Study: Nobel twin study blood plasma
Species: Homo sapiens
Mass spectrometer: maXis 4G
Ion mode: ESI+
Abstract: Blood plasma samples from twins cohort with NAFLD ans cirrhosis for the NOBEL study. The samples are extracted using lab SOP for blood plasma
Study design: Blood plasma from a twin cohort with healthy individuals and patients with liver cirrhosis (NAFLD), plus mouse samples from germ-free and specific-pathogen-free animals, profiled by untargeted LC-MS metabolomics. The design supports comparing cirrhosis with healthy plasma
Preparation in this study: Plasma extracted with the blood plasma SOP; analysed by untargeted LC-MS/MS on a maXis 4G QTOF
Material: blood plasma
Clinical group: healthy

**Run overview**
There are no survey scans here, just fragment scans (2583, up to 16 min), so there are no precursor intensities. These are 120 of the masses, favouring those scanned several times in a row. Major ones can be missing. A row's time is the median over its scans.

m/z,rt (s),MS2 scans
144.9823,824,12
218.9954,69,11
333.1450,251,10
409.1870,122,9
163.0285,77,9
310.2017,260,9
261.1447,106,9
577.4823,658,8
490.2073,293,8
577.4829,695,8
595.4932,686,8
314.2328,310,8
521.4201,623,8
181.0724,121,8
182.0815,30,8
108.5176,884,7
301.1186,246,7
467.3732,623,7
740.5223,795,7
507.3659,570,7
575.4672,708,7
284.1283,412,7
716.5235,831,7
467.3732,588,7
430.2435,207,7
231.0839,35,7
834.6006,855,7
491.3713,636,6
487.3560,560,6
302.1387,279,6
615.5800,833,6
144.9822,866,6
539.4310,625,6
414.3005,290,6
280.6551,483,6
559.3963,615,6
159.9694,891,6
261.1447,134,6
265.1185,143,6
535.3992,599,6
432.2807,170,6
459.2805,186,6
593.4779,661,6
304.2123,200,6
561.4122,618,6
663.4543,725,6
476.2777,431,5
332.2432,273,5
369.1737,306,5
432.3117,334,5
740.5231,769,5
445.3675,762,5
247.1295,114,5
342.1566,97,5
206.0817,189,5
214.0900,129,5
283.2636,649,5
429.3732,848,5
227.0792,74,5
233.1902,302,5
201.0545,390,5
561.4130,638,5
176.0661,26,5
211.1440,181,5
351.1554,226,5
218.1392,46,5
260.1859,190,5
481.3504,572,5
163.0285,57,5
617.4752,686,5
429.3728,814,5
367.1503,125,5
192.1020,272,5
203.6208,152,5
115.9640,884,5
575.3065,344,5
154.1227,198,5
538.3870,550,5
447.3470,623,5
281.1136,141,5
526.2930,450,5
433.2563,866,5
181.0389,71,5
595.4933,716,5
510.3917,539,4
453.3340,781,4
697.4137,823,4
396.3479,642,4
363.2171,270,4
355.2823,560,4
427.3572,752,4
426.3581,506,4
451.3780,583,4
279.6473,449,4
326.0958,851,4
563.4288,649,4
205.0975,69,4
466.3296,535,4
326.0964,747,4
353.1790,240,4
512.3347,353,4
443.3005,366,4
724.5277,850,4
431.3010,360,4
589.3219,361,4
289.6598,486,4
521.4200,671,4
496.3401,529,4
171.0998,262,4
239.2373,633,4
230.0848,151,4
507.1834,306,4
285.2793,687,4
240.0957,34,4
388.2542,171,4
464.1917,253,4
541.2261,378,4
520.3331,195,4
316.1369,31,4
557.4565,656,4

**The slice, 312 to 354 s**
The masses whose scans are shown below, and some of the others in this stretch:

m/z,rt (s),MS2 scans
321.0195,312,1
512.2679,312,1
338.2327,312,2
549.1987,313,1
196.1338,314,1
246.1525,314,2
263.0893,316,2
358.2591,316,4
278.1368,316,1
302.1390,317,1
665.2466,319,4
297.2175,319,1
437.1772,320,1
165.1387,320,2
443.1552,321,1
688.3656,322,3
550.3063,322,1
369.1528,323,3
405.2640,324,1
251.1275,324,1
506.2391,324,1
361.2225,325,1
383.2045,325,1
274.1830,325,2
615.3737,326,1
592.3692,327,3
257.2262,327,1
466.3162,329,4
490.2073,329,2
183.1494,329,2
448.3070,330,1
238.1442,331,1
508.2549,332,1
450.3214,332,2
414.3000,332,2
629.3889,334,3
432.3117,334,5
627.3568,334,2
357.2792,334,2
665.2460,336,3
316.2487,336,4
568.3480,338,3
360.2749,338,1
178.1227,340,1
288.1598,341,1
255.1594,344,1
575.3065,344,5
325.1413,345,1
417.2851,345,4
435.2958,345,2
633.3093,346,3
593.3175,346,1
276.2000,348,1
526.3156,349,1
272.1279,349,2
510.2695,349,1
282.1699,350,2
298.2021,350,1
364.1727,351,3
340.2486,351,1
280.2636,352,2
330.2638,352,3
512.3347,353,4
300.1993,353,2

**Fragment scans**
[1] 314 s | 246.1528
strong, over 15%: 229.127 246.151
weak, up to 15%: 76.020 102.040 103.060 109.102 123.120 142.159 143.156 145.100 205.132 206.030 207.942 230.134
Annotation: Precursor loses NH3 to 229.127. Low-mass fragments fit 142.159 C9H20N+, 109.102 C8H13+.

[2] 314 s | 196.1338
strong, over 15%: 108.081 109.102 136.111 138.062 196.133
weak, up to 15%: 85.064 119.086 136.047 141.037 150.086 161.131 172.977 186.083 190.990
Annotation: Tentative composition C11H18NO2+.
Assigned peaks: 196.133 C11H18NO2+ (precursor); 136.111 C9H14N+; 119.086 C9H11+; 108.081 C7H10N+

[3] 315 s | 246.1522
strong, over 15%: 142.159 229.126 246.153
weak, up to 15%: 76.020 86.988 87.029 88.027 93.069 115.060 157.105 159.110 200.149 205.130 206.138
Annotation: Ion C12H24NO2S+, likely [M+H]+ of C12H23NO2S; structure open.

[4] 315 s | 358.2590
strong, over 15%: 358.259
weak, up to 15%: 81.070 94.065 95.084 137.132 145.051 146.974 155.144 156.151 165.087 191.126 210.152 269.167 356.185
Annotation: Tentative composition C19H36NO5+. This scan alone may not settle the call.

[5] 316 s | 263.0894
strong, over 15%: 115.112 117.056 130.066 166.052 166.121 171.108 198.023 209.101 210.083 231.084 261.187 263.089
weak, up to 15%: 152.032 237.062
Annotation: Tentative composition C12H16NaO5+. This scan alone may not settle the call. Some main peaks are unassigned, so the spectrum may be mixed.

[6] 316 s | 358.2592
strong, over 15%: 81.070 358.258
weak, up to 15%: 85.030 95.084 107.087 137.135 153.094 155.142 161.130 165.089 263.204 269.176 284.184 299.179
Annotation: Tentative composition C19H36NO5+.

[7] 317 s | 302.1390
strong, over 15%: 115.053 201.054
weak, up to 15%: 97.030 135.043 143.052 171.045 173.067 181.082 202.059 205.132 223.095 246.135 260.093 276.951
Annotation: Ion formula C17H20NO4+; adduct and structure open.
Assigned peaks: 260.093 C14H14NO4+; 201.054 C12H9O3+; 135.043 C8H7O2+

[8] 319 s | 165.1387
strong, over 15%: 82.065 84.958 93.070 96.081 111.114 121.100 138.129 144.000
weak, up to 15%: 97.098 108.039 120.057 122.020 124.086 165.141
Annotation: Ion formula C10H17N2+; adduct and structure open. This scan alone may not settle the call. Some main peaks are unassigned, so the spectrum may be mixed.

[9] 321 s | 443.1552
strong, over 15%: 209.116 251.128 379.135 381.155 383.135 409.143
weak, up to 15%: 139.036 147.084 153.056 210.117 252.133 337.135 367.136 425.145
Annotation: Precursor loses H2O to 425.145, C2H4O2 to 383.135.

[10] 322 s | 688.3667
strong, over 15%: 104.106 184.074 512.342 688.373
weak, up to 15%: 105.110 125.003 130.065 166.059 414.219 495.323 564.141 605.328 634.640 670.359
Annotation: Low-mass fragments fit 130.065 C9H8N+, 104.106 C5H14NO+. Possible markers: 104.106 (choline).

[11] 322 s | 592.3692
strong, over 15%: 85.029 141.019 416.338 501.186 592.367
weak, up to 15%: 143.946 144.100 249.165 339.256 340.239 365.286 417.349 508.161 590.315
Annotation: Precursor loses C6H8O6 to 416.338. Low-mass fragments fit 85.029 C4H5O2+.

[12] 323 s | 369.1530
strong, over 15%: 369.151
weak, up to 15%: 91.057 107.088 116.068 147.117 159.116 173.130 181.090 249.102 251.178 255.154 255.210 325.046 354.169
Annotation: Tentative composition C16H26NaO8+. This scan alone may not settle the call.

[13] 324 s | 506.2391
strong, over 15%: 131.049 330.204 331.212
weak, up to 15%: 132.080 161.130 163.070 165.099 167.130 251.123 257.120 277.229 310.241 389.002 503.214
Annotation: Tentative composition C26H36NO9+.
Assigned peaks: 331.212 C17H31O6+; 131.049 C9H7O+

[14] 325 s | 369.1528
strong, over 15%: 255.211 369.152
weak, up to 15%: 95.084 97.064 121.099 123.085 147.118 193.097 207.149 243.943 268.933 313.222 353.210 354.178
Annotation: Tentative composition C16H26NaO8+. This scan alone may not settle the call.

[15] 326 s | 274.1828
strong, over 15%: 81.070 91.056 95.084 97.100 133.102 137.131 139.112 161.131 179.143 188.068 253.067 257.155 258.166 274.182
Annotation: Ion formula C14H28NO2S+; adduct and structure open. This scan alone may not settle the call.

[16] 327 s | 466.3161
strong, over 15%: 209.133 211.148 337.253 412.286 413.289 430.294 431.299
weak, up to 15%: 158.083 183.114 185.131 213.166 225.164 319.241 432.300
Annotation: Putatively glycocholic acid (C26H43NO6, [M+H]+): CC(CCC(=O)NCC(=O)O)C1CCC2C3C(O)CC4CC(O)CCC4(C)C3CC(O)C12C.
Assigned peaks: 430.294 C26H40NO4+; 412.286 C26H38NO3+; 337.253 C24H33O+; 225.164 C17H21+; 211.148 C16H19+; 209.133 C16H17+

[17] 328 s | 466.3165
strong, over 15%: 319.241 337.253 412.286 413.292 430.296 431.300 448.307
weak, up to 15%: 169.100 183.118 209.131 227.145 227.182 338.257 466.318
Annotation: glycocholic acid, C26H43NO6, [M+H]+, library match (level 2). SMILES CC(CCC(=O)NCC(=O)O)C1CCC2C3C(O)CC4CC(O)CCC4(C)C3CC(O)C12C.
Assigned peaks: 466.318 C26H44NO6+ (precursor); 448.307 C26H42NO5+; 430.296 C26H40NO4+; 412.286 C26H38NO3+; 337.253 C24H33O+; 183.118 C14H15+

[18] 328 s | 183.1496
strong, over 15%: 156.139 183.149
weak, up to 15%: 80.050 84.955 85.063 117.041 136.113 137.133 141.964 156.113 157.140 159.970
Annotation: Ion C10H19N2O+, likely [M+H]+ of C10H18N2O; structure open. This scan alone may not settle the call.
Assigned peaks: 183.149 C10H19N2O+ (precursor); 156.139 C9H18NO+

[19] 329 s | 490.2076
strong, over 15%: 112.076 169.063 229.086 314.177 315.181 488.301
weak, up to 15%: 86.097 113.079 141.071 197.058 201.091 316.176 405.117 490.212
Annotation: Ion C25H32NO9+, likely [M+H]+ of C25H31NO9; structure open.

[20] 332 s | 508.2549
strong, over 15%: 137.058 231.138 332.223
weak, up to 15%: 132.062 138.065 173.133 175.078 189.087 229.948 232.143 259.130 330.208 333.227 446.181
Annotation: Precursor loses C6H8O6 to 332.223. Low-mass fragments fit 173.133 C13H17+.

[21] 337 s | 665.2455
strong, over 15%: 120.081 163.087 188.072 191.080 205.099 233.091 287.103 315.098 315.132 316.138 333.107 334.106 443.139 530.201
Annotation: Level 4: C32H31F3N8O5 | [M+H]+.
Assigned peaks: 205.099 C8H14FN2O3+; 120.081 C8H10N+

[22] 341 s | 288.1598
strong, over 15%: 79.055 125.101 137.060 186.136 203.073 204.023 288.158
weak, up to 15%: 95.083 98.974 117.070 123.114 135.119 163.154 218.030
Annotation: Tentative formulas, best first: C17H22NO3+ 0.52. Top candidate: [M+H]+ of C17H21NO3. Assuming C17H22NO3+: assigned ions: 137.060 C8H9O2+, 117.070 C9H9+, 79.055 C6H7+.

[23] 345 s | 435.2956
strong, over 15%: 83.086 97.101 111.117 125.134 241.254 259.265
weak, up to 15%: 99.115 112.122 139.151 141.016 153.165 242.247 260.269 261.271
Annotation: Low-mass fragments fit 111.117 C8H15+, 97.101 C7H13+, 83.086 C6H11+.

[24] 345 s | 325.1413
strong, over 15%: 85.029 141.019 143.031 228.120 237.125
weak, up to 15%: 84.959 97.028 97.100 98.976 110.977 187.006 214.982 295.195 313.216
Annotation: Tentative composition C18H22NaO4+.
Assigned peaks: 237.125 C15H18NaO+; 143.031 C4H8NaO4+; 141.019 C6H5O4+; 97.100 C7H13+; 97.028 C5H5O2+; 85.029 C4H5O2+

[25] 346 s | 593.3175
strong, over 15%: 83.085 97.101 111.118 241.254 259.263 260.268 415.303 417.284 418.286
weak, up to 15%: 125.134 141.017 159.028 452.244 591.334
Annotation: Precursor loses C6H8O6 to 417.284. Low-mass fragments fit 111.118 C8H15+, 97.101 C7H13+, 83.085 C6H11+.

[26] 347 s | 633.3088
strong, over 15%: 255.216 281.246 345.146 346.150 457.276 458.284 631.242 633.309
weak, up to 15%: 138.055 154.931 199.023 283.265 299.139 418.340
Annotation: Precursor loses C6H8O6 to 457.276. Low-mass fragments fit 138.055 C7H8NO2+.

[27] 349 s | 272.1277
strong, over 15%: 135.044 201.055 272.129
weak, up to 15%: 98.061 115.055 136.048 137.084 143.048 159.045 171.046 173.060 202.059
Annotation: Neutral formula C16H17NO3 ([M+H]+); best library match Piperyline, SMILES O=C(C=CC=Cc1ccc2c(c1)OCO2)N1CCCC1.
Assigned peaks: 272.129 C16H18NO3+ (precursor); 201.055 C12H9O3+ from *C(=O)C=CC=Cc1ccc2c(c1)OCO2; 173.060 C11H9O2+ from *C=CC=Cc1ccc2c(c1)OCO2; 159.045 C10H7O2+; 135.044 C8H7O2+; 115.055 C9H7+; 98.061 C5H8NO+ from *C(=O)N1CCCC1

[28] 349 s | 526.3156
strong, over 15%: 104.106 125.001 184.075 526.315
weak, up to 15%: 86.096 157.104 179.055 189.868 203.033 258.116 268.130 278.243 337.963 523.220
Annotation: Unassigned.

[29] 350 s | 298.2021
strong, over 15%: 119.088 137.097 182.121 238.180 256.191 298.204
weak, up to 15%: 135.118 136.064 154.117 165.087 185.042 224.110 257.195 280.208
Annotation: Precursor loses C2H2O to 256.191, C2H4O2 to 238.180. Low-mass fragments fit 137.097 C9H13O+.

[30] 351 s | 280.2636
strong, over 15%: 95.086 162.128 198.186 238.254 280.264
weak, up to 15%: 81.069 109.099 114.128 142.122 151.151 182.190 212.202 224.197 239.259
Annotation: Ion formula C18H34NO+; adduct and structure open.
Assigned peaks: 280.264 C18H34NO+ (precursor); 238.254 C16H32N+; 212.202 C13H26NO+; 198.186 C12H24NO+; 182.190 C12H24N+; 114.128 C7H16N+; 95.086 C7H11+; 81.069 C6H9+

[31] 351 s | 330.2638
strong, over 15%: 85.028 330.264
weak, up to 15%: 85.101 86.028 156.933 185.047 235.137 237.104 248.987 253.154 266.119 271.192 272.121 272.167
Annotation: Ion formula C18H36NO4+; adduct and structure open. Likely class: Fatty Acyls.
Assigned peaks: 330.264 C18H36NO4+ (precursor); 271.192 C15H27O4+; 85.101 C6H13+; 85.028 C4H5O2+

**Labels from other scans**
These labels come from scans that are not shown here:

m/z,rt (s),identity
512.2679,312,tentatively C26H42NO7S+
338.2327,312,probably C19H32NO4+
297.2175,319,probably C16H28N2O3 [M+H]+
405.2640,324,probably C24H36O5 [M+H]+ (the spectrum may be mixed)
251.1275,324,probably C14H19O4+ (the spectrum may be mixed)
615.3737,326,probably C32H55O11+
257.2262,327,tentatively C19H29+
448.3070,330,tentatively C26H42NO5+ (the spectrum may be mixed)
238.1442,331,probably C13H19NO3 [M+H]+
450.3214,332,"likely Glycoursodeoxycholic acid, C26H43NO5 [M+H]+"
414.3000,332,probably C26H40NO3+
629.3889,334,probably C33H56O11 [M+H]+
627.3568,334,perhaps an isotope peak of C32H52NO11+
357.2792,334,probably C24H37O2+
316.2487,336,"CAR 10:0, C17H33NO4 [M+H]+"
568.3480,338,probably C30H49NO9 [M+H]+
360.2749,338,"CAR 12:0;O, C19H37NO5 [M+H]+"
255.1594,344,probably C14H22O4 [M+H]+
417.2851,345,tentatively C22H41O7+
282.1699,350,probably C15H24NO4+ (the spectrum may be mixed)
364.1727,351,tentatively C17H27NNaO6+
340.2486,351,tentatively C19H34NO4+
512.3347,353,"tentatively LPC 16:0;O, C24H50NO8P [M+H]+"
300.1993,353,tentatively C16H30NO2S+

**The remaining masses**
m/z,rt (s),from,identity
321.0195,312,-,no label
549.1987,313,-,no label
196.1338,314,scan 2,tentatively C11H18NO2+
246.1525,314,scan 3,probably C12H23NO2S [M+H]+
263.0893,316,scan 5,tentatively C12H16NaO5+ (the spectrum may be mixed)
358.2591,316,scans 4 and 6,tentatively C19H36NO5+
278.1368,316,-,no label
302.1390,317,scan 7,C17H20NO4+
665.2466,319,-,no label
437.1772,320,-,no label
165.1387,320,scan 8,probably C10H17N2+ (the spectrum may be mixed)
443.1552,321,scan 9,no label
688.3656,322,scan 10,no label
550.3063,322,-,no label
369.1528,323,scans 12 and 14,tentatively C16H26NaO8+
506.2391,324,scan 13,tentatively C26H36NO9+
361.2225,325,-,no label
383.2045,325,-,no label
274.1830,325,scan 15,probably C14H28NO2S+
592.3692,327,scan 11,no label
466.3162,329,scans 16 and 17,"putatively glycocholic acid, C26H43NO6 [M+H]+"
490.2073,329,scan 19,probably C25H31NO9 [M+H]+
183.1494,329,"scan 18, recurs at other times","probably C10H18N2O [M+H]+ (perhaps background, or a peak's tail)"
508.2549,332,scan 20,no label
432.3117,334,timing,probably [M+H-H2O]+ of the molecule that gives 450.3214 (likely Glycoursodeoxycholic acid)
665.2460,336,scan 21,probably C32H31F3N8O5 [M+H]+
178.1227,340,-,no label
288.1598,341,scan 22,no label
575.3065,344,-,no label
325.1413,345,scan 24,tentatively C18H22NaO4+
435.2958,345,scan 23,no label
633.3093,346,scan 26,no label
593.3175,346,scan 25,no label
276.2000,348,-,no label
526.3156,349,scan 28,no label
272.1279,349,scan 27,"putatively Piperyline, C16H17NO3 [M+H]+"
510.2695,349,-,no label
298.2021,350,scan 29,no label
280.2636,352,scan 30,C18H34NO+
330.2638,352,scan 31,C18H36NO4+

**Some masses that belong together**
- At 332 s, 2 masses probably come from one molecule, likely Glycoursodeoxycholic acid (C26H43NO5): 450.3214 [M+H]+ and 432.3117 [M+H-H2O]+.